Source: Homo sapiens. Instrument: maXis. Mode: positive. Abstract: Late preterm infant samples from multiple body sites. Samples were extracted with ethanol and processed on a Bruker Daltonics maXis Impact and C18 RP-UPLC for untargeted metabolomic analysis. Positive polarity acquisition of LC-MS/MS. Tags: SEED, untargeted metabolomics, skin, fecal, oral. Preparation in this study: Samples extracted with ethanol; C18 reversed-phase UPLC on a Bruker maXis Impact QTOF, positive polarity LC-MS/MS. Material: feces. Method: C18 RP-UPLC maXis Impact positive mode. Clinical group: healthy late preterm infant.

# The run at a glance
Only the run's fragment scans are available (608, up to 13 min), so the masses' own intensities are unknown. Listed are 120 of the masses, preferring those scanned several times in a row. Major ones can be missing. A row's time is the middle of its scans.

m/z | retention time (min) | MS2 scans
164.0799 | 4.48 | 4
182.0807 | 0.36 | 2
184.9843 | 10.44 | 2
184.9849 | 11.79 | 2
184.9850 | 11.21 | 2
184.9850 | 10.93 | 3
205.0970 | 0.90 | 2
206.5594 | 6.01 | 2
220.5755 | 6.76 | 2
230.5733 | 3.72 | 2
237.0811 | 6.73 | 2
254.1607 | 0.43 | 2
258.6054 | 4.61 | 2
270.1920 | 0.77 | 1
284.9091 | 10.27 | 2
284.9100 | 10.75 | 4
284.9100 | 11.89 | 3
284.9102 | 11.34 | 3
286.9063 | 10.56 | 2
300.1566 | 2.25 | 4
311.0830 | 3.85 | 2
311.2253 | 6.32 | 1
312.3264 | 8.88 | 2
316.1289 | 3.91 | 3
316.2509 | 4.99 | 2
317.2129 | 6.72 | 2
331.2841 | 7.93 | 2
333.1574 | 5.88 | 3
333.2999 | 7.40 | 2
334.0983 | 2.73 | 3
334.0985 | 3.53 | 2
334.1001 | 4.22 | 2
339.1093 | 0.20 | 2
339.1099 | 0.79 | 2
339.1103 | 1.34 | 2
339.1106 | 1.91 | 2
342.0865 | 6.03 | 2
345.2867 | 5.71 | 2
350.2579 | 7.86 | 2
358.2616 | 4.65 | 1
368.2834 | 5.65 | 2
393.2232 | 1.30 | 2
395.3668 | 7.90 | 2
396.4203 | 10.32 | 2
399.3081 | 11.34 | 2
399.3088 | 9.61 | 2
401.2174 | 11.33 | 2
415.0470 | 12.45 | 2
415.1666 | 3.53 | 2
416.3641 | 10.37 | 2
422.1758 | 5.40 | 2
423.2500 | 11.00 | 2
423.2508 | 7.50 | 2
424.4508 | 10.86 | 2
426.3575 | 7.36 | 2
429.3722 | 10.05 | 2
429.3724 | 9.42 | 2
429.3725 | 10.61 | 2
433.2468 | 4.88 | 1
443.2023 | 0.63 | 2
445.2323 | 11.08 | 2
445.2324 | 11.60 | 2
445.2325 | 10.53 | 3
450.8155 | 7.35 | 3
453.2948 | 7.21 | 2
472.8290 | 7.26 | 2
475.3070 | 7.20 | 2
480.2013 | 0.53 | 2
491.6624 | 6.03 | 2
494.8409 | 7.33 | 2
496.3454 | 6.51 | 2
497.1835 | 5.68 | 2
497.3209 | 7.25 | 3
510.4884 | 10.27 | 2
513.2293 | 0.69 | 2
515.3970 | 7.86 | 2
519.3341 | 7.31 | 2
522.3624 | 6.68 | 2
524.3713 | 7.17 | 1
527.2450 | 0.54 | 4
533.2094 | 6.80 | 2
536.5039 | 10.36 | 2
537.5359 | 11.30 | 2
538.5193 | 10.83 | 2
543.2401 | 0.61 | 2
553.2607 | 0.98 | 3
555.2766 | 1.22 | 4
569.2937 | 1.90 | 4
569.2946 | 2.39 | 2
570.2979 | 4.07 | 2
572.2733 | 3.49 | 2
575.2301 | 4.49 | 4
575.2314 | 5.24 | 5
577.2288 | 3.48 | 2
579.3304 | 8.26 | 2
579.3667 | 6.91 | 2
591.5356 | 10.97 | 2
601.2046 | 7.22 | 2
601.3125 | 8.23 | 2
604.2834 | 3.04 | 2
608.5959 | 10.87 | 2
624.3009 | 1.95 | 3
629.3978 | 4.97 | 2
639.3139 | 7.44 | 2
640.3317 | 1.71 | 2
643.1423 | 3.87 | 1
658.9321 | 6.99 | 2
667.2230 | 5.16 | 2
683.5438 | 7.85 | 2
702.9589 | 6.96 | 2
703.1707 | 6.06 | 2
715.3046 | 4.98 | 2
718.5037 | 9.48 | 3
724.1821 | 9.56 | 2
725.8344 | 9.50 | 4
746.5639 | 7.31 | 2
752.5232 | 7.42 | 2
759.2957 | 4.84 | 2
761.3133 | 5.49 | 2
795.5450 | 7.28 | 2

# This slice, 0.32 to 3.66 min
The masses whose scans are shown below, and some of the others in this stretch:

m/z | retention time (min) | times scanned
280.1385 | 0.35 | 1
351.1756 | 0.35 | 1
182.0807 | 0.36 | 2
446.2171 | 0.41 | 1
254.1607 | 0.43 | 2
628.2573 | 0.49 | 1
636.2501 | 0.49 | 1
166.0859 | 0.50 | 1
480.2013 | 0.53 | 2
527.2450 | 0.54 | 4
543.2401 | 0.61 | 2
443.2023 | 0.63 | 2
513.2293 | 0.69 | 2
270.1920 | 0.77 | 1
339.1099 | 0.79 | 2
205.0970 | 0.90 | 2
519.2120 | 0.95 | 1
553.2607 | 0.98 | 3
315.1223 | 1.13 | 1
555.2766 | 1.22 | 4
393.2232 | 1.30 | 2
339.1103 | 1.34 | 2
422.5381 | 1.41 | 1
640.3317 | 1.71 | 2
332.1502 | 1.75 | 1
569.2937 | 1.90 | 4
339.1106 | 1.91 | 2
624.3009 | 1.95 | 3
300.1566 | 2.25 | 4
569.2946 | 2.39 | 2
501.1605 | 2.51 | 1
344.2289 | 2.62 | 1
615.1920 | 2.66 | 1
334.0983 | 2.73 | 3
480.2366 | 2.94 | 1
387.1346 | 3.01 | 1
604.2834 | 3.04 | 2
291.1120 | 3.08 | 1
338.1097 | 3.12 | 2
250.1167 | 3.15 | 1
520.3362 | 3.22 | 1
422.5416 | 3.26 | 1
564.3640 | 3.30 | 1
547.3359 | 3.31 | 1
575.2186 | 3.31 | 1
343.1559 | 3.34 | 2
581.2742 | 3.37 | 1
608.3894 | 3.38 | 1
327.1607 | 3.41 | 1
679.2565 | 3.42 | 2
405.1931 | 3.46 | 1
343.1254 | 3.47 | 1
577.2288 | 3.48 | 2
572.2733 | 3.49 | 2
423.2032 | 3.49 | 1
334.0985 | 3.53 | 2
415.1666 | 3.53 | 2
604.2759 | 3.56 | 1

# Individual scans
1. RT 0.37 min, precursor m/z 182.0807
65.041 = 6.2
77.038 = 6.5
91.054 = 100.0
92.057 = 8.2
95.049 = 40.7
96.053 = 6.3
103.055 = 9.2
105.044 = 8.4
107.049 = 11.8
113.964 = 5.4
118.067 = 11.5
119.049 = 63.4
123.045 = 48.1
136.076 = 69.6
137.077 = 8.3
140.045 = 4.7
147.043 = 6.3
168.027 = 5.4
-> C9H11NO3, seen as [M+H]+. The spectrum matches Tyrosine, C(N)(Cc1ccc(O)cc1)C(=O)O (MSI level 2).
Peak assignments: 147.043 C9H7O2+ loss of H2O + NH3; 136.076 C8H10NO+ tyrosine immonium; 123.045 C7H7O2+ loss of C2H5NO; 119.049 C8H7O+ loss of CH5NO2; 118.067 C8H8N+ loss of CH2O2 + H2O; 107.049 C7H7O+ hydroxybenzyl; 103.055 C8H7+ loss of CH5NO3; 95.049 C6H7O+ loss of C3H5NO2; 91.054 C7H7+ benzyl/tropylium; 77.038 C6H5+ phenyl

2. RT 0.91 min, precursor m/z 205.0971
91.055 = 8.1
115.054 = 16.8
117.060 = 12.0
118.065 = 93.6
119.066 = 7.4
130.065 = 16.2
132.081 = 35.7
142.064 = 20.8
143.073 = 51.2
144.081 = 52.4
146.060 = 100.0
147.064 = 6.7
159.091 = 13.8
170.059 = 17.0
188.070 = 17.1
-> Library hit: Tryptophan; C11H12N2O2; [M+H]+; NC(Cc1c[nH]c2ccccc12)C(=O)O.
Peak assignments: 188.070 C11H10NO2+ loss of NH3; 170.059 C11H8NO+ loss of H2O + NH3; 159.091 C10H11N2+ tryptophan immonium; 146.060 C9H8NO+ loss of C2H5NO; 144.081 C10H10N+ loss of CH3NO2; 142.064 C10H8N+ loss of CH5NO2; 132.081 C9H10N+ loss of C2H3NO2; 130.065 C9H8N+ indolylmethyl (quinolinium); 118.065 C8H8N+ loss of C3H5NO2; 115.054 C9H7+ loss of C2H6N2O2; 91.055 C7H7+

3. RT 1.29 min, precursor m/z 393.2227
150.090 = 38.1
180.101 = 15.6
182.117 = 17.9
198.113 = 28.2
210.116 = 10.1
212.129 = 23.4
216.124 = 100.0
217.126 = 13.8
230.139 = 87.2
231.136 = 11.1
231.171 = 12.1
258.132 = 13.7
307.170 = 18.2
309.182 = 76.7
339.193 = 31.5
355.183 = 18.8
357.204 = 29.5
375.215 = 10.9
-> C17H33N2O8+; most likely C17H32N2O8 as [M+H]+. No structure assigned. Likely class: Carboxylic acids and derivatives.
Peak assignments: 375.215 C17H31N2O7+ loss of H2O; 357.204 C17H29N2O6+ loss of 2 H2O; 339.193 C17H27N2O5+ loss of 3 H2O; 309.182 C16H25N2O4+; 258.132 C12H20NO5+; 231.171 C11H23N2O3+; 230.139 C11H20NO4+; 216.124 C10H18NO4+; 212.129 C11H18NO3+; 198.113 C10H16NO3+; 182.117 C10H16NO2+; 180.101 C10H14NO2+; 150.090 C9H12NO+

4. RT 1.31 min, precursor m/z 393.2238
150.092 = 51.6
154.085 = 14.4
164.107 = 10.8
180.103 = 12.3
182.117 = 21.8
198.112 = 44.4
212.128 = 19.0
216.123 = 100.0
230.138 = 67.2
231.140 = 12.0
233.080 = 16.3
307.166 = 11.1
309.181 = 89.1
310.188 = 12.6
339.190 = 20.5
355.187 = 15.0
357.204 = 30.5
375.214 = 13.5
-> C17H33N2O8+; most likely C17H32N2O8 as [M+H]+. No structure assigned. Likely class: Carboxylic acids and derivatives.
Peak assignments: 375.214 C17H31N2O7+ loss of H2O; 357.204 C17H29N2O6+ loss of 2 H2O; 339.190 C17H27N2O5+ loss of 3 H2O; 309.181 C16H25N2O4+; 307.166 C16H23N2O4+; 230.138 C11H20NO4+; 216.123 C10H18NO4+; 212.128 C11H18NO3+; 198.112 C10H16NO3+; 182.117 C10H16NO2+; 180.103 C10H14NO2+; 164.107 C10H14NO+; 154.085 C8H12NO2+; 150.092 C9H12NO+

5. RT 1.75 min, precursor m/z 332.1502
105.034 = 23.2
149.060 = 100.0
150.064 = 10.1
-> [M+NH4]+ of C18H18O5: Diethylene glycol dibenzoate, O=C(OCCOCCOC(=O)c1ccccc1)c1ccccc1. Likely class: Benzene and substituted derivatives.
Peak assignments: 149.060 C9H9O2+; 105.034 C7H5O+ benzoyl
Chance of each structure for C18H18O5 [M+NH4]+: Diethylene glycol dibenzoate, O=C(OCCOCCOC(=O)c1ccccc1)c1ccccc1, p=0.97; something else, p=0.03

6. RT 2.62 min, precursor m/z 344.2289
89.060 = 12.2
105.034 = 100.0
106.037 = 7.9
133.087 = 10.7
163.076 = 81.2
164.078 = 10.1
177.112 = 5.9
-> [M+NH4]+ of C14H30O8: heptaethylene glycol, OCCOCCOCCOCCOCCOCCOCCO.
Peak assignments: 177.112 C8H17O4+; 163.076 C10H11O2+; 133.087 C6H13O3+; 105.034 C7H5O+; 89.060 C4H9O2+
Chance of each structure for C14H30O8 [M+NH4]+: heptaethylene glycol, OCCOCCOCCOCCOCCOCCOCCO, p=0.95; something else, p=0.05

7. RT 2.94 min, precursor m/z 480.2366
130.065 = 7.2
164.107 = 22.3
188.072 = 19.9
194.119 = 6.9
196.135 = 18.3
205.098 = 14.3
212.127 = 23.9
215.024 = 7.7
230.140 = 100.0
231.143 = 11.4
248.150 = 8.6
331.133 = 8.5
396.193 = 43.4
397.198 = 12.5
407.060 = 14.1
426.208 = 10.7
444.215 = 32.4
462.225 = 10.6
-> C23H34N3O8+; most likely C23H33N3O8 as [M+H]+. No structure assigned. Likely class: Carboxylic acids and derivatives.
Peak assignments: 462.225 C23H32N3O7+ loss of H2O; 444.215 C23H30N3O6+ loss of 2 H2O; 426.208 C21H32NO8+ loss of C2H2N2; 396.193 C22H26N3O4+; 331.133 C22H19O3+; 248.150 C11H22NO5+; 230.140 C11H20NO4+; 212.127 C11H18NO3+; 205.098 C11H13N2O2+; 196.135 C11H18NO2+; 194.119 C11H16NO2+; 188.072 C11H10NO2+; 164.107 C10H14NO+; 130.065 C9H8N+
Chance of each structure for C23H33N3O8 [M+H]+: CC(C)CC(NCC(=O)C(O)C(O)C(O)CO)C(=O)NC(Cc1c[nH]c2ccccc12)C(=O)O (in silico), p=0.15; CCC(C)C(NCC(=O)C(O)C(O)C(O)CO)C(=O)NC(Cc1c[nH]c2ccccc12)C(=O)O (in silico), p=0.04; something else, p=0.81

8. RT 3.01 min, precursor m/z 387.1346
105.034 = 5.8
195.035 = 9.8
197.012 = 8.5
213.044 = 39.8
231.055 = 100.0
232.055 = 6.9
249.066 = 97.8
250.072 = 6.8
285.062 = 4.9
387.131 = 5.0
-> Tentative formulas, best first: C20H20FN2O5+ 0.12; C15H23N4O6S+ 0.10.

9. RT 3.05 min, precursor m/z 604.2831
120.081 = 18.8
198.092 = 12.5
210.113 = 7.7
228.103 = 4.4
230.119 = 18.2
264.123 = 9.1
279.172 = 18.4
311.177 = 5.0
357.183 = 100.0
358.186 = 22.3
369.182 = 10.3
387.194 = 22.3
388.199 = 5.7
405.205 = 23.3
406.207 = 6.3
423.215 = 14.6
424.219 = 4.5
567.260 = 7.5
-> Tentative formulas, best first: C35H43NO6P+ 0.16.

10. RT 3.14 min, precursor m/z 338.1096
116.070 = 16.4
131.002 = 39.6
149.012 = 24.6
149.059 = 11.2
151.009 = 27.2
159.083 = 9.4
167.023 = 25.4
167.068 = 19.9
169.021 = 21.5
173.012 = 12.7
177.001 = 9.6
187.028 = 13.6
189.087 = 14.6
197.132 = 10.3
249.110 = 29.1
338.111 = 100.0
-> Best ion formula, uncertain: C18H18NaO5+. What was isolated is the M+1 isotope of that ion.

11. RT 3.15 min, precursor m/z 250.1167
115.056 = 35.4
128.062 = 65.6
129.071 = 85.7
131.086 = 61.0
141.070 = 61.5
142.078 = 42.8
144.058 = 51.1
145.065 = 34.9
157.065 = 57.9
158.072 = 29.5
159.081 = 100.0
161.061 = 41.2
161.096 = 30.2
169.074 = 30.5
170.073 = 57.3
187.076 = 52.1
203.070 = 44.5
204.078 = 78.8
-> Best ion formula, uncertain: C14H17O4+. What was isolated is the M+1 isotope of that ion.

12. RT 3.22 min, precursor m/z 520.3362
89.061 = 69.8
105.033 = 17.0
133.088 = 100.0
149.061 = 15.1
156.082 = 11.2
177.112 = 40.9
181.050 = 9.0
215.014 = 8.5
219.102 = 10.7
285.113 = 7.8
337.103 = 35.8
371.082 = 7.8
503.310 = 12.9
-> [M+NH4]+ of C22H46O12: undecaethylene glycol, OCCOCCOCCOCCOCCOCCOCCOCCOCCOCCOCCO. Likely class: Organooxygen compounds.
Peak assignments: 503.310 C22H47O12+ loss of NH3; 219.102 C13H15O3+; 181.050 C9H9O4+; 177.112 C8H17O4+; 156.082 C11H10N+; 149.061 C9H9O2+; 133.088 C6H13O3+; 105.033 C7H5O+; 89.061 C4H9O2+
Chance of each structure for C22H46O12 [M+NH4]+: undecaethylene glycol, OCCOCCOCCOCCOCCOCCOCCOCCOCCOCCOCCO, p=0.92; something else, p=0.08

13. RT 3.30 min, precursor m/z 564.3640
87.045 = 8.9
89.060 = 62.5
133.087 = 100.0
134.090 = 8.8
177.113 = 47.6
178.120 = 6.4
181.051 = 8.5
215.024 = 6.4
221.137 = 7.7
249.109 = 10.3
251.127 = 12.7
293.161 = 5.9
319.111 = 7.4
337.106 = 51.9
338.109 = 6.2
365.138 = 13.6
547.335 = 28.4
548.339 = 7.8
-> [M+NH4]+ of C24H50O13: dodecaethylene glycol, OCCOCCOCCOCCOCCOCCOCCOCCOCCOCCOCCOCCO. Likely class: Organooxygen compounds.
Peak assignments: 547.335 C24H51O13+ loss of NH3; 293.161 C13H25O7+; 251.127 C14H19O4+; 249.109 C14H17O4+; 221.137 C10H21O5+; 181.051 C9H9O4+; 177.113 C8H17O4+; 133.087 C6H13O3+; 89.060 C4H9O2+; 87.045 C4H7O2+
Chance of each structure for C24H50O13 [M+NH4]+: dodecaethylene glycol, OCCOCCOCCOCCOCCOCCOCCOCCOCCOCCOCCOCCO, p=0.90; something else, p=0.10

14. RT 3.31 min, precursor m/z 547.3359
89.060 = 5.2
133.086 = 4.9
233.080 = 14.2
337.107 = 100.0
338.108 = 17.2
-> Appears at about the same time as scan 13, and together they fit one molecule, C24H50O13, as [M+NH4]+ there and [M+H]+ here. That would make the ion C24H51O13+.

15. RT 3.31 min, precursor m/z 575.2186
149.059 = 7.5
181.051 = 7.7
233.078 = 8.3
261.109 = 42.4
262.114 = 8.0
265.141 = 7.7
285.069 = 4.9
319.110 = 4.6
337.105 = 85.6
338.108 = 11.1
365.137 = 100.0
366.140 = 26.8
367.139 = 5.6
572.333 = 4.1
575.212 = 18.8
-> Best ion formula, uncertain: C31H36NaO9+. A better scan would help confirm this.
Peak assignments: 319.110 C22H16NaO+; 181.051 C9H9O4+; 149.059 C9H9O2+

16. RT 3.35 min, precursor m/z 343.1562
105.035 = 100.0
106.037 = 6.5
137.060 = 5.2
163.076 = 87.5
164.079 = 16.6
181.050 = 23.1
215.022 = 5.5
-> Tentatively Di(propylene glycol) dibenzoate, CC(COCC(C)OC(=O)c1ccccc1)OC(=O)c1ccccc1 (C20H22O5, [M+H]+). Likely class: Benzene and substituted derivatives.
Peak assignments: 181.050 C9H9O4+; 163.076 C10H11O2+; 137.060 C8H9O2+; 105.035 C7H5O+
Chance of each structure for C20H22O5 [M+H]+: Di(propylene glycol) dibenzoate, CC(COCC(C)OC(=O)c1ccccc1)OC(=O)c1ccccc1, p=0.59; 2-(2-benzoyloxypropoxy)propyl benzoate, CC(COC(=O)c1ccccc1)OCC(C)OC(=O)c1ccccc1, p=0.11; 3-(3-benzoyloxypropoxy)propyl benzoate, O=C(OCCCOCCCOC(=O)c1ccccc1)c1ccccc1, p=0.10; 2-(1-benzoyloxypropan-2-yloxy)propyl benzoate, CC(COC(=O)c1ccccc1)OC(C)COC(=O)c1ccccc1, p=0.09; something else, p=0.11

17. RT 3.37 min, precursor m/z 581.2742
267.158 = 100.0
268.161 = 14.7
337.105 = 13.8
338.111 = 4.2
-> Tentative formulas, best first: C31H42NaO9+ 0.14.

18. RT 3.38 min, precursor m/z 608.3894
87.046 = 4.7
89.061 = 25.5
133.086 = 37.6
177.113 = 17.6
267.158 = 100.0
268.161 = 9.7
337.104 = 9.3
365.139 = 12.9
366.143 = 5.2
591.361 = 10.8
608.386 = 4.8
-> Tentatively HO-PEG13-OH, OCCOCCOCCOCCOCCOCCOCCOCCOCCOCCOCCOCCOCCO (C26H54O14, [M+NH4]+). Likely class: Organooxygen compounds.
Peak assignments: 608.386 C26H58NO14+ precursor; 591.361 C26H55O14+ loss of NH3; 267.158 C15H23O4+; 177.113 C8H17O4+; 133.086 C6H13O3+; 89.061 C4H9O2+
Chance of each structure for C26H54O14 [M+NH4]+: HO-PEG13-OH, OCCOCCOCCOCCOCCOCCOCCOCCOCCOCCOCCOCCOCCO, p=0.61; something else, p=0.39

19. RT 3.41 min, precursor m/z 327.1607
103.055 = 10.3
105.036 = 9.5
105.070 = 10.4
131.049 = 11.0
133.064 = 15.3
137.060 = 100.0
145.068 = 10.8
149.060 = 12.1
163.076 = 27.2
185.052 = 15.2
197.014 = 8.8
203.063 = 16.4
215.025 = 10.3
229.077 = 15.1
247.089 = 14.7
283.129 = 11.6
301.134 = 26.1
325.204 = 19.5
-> Composition C20H23O4+; not identified further.
Peak assignments: 163.076 C10H11O2+; 149.060 C9H9O2+; 137.060 C8H9O2+; 133.064 C9H9O+; 131.049 C9H7O+; 105.070 C8H9+; 103.055 C8H7+
Chance of each structure: Secoisolariciresinol, COc1cc(CC(CO)C(CO)Cc2ccc(O)c(OC)c2)ccc1O as [M+H-2H2O]+, p=0.26; CC=Cc1cc(OC)c2c(c1)C(C)C(c1ccc(O)c(OC)c1)O2 as [M+H]+, p=0.04; something else, p=0.70

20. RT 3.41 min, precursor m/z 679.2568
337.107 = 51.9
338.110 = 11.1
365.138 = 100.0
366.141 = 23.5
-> Best ion formula, uncertain: C38H40NaO10+. Another ion of the same compound would help confirm this.

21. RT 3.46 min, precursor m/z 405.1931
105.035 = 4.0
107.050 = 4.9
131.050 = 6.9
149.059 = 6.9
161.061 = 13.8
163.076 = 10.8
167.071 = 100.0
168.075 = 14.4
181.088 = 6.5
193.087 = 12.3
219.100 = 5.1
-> Composition C22H29O7+; not identified further.
Peak assignments: 219.100 C13H15O3+; 193.087 C11H13O3+; 181.088 C10H13O3+; 167.071 C9H11O3+; 163.076 C10H11O2+; 161.061 C10H9O2+; 149.059 C9H9O2+; 131.050 C9H7O+; 107.050 C7H7O+; 105.035 C7H5O+

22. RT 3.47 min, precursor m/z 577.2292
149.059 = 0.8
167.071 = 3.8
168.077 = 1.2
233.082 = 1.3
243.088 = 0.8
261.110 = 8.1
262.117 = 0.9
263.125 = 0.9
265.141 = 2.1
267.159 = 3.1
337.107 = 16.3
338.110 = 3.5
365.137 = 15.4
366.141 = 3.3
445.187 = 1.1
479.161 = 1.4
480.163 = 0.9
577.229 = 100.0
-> [M+Na]+ of C27H38O12; a weak lead is Ssioriside, COc1cc(CC(CO)C(COC2OCC(O)C(O)C2O)Cc2cc(OC)c(O)c(OC)c2)cc(OC)c1O or something close to it. Likely class: Lignan glycosides. Another ion of the same compound would help confirm this.
Peak assignments: 365.137 C20H22NaO5+; 243.088 C11H15O6+; 233.082 C13H13O4+; 167.071 C9H11O3+

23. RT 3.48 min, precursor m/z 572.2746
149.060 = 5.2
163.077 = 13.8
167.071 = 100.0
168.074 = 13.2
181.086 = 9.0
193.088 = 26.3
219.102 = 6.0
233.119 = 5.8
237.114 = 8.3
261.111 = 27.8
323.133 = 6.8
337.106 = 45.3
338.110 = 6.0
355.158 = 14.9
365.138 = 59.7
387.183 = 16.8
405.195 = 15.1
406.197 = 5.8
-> Appears at about the same time as scan 22, and together they fit one molecule, C27H38O12, as [M+Na]+ there and [M+NH4]+ here. So this ion is probably C27H42NO12+.
Peak assignments: 405.195 C15H33O12+; 387.183 C15H31O11+; 355.158 C14H27O10+; 323.133 C13H23O9+; 261.111 C15H17O4+; 219.102 C13H15O3+; 181.086 C10H13O3+; 167.071 C9H11O3+; 163.077 C10H11O2+; 149.060 C9H9O2+

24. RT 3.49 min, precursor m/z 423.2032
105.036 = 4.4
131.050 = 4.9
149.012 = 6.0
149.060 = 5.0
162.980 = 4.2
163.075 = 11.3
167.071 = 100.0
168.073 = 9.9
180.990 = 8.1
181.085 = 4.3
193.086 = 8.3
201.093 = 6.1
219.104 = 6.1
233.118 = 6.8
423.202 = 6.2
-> Tentatively 5,5'-Dimethoxysecoisolariciresinol, COc1cc(CC(CO)C(CO)Cc2cc(OC)c(O)c(OC)c2)cc(OC)c1O (C22H30O8, [M+H]+).
Peak assignments: 423.202 C22H31O8+ precursor; 233.118 C14H17O3+; 219.104 C13H15O3+; 193.086 C11H13O3+; 181.085 C10H13O3+; 167.071 C9H11O3+; 163.075 C10H11O2+; 149.060 C9H9O2+; 131.050 C9H7O+
Chance of each structure for C22H30O8 [M+H]+: 5,5'-Dimethoxysecoisolariciresinol, COc1cc(CC(CO)C(CO)Cc2cc(OC)c(O)c(OC)c2)cc(OC)c1O, p=0.55; COc1cc(CC(O)C(O)CC(O)CCc2cc(OC)c(O)c(OC)c2)ccc1O, p=0.04; something else, p=0.41

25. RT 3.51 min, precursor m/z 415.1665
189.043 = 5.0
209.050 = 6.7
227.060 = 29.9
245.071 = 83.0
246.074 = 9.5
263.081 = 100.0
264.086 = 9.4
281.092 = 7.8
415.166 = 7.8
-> Best ion formula, uncertain: C30H23O2+. Possibly formed in the source. Some main peaks are unassigned, so the spectrum may be mixed.

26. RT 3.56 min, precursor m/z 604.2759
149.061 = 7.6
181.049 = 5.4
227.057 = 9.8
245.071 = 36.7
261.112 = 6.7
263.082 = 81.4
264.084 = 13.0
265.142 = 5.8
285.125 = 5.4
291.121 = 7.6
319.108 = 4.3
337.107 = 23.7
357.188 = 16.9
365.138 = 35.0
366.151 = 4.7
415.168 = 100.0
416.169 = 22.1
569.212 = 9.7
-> C30H39N5NaO7+; most likely C30H39N5O7 as [M+Na]+. No structure assigned. Another ion of the same compound would help confirm this.
Peak assignments: 149.061 C9H9O2+

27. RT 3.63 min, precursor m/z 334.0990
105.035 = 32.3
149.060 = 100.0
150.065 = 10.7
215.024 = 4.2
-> Unassigned.

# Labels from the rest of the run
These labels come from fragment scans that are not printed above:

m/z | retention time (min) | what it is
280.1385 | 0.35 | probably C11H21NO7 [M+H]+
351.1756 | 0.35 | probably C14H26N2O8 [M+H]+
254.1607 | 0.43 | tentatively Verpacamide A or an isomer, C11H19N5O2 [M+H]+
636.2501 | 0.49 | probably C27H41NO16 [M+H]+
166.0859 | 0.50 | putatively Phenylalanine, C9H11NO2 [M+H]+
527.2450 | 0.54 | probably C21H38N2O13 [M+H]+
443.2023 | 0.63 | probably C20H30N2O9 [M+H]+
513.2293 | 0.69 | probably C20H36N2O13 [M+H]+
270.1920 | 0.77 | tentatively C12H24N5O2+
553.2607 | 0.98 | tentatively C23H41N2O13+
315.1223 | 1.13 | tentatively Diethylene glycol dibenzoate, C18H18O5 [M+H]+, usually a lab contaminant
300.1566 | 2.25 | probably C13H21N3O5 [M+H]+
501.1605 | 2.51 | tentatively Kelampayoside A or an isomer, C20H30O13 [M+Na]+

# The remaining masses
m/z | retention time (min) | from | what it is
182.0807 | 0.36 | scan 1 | putatively Tyrosine, C9H11NO3 [M+H]+
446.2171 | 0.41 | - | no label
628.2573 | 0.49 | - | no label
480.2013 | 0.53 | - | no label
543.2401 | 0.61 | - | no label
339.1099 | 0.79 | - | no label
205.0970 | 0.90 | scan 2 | putatively Tryptophan, C11H12N2O2 [M+H]+
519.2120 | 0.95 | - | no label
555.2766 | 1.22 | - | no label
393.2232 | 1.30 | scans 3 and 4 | probably C17H32N2O8 [M+H]+
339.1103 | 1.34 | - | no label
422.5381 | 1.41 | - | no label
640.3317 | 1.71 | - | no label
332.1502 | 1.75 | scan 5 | Diethylene glycol dibenzoate, C18H18O5 [M+NH4]+, usually a lab contaminant
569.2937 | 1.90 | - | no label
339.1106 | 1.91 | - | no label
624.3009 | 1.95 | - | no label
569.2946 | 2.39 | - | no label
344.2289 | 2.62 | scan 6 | heptaethylene glycol, C14H30O8 [M+NH4]+, usually a lab contaminant
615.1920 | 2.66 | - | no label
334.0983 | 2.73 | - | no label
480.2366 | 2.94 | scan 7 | probably C23H33N3O8 [M+H]+
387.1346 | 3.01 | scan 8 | no label
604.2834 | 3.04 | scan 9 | no label
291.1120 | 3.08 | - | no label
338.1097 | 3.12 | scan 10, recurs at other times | perhaps an isotope peak of C18H18NaO5+ (perhaps background, or a peak's tail)
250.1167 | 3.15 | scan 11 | perhaps an isotope peak of C14H17O4+
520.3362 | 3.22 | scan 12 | undecaethylene glycol, C22H46O12 [M+NH4]+, usually a lab contaminant
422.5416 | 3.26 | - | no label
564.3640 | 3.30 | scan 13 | dodecaethylene glycol, C24H50O13 [M+NH4]+, usually a lab contaminant
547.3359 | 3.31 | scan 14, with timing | probably [M+H]+ of the molecule that gives 564.3640 (dodecaethylene glycol), usually a lab contaminant
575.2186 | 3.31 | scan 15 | tentatively C31H36NaO9+
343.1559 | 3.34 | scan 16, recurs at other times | tentatively Di(propylene glycol) dibenzoate, C20H22O5 [M+H]+, usually a lab contaminant (perhaps background, or a peak's tail)
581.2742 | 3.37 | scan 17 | no label
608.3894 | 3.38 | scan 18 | tentatively HO-PEG13-OH, C26H54O14 [M+NH4]+, usually a lab contaminant
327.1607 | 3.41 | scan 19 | C20H23O4+
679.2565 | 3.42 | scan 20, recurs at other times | tentatively C38H40NaO10+ (perhaps background, or a peak's tail)
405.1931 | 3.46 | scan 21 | C22H29O7+
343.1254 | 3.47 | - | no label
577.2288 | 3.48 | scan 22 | tentatively Ssioriside or an isomer, C27H38O12 [M+Na]+
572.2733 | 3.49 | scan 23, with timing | probably [M+NH4]+ of the molecule that gives 577.2288 (tentatively Ssioriside or an isomer)
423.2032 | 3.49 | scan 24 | tentatively 5,5'-Dimethoxysecoisolariciresinol, C22H30O8 [M+H]+
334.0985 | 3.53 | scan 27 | no label
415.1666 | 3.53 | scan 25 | tentatively C30H23O2+ (the spectrum may be mixed)
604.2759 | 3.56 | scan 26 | probably C30H39N5O7 [M+Na]+

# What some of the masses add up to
- At 3.30 min, 2 masses probably come from one molecule, dodecaethylene glycol (C24H50O13), usually a lab contaminant: 564.3640 [M+NH4]+ and 547.3359 [M+H]+.
- At 3.48 min, 2 masses probably come from one molecule, tentatively Ssioriside or an isomer (C27H38O12): 577.2288 [M+Na]+ and 572.2733 [M+NH4]+.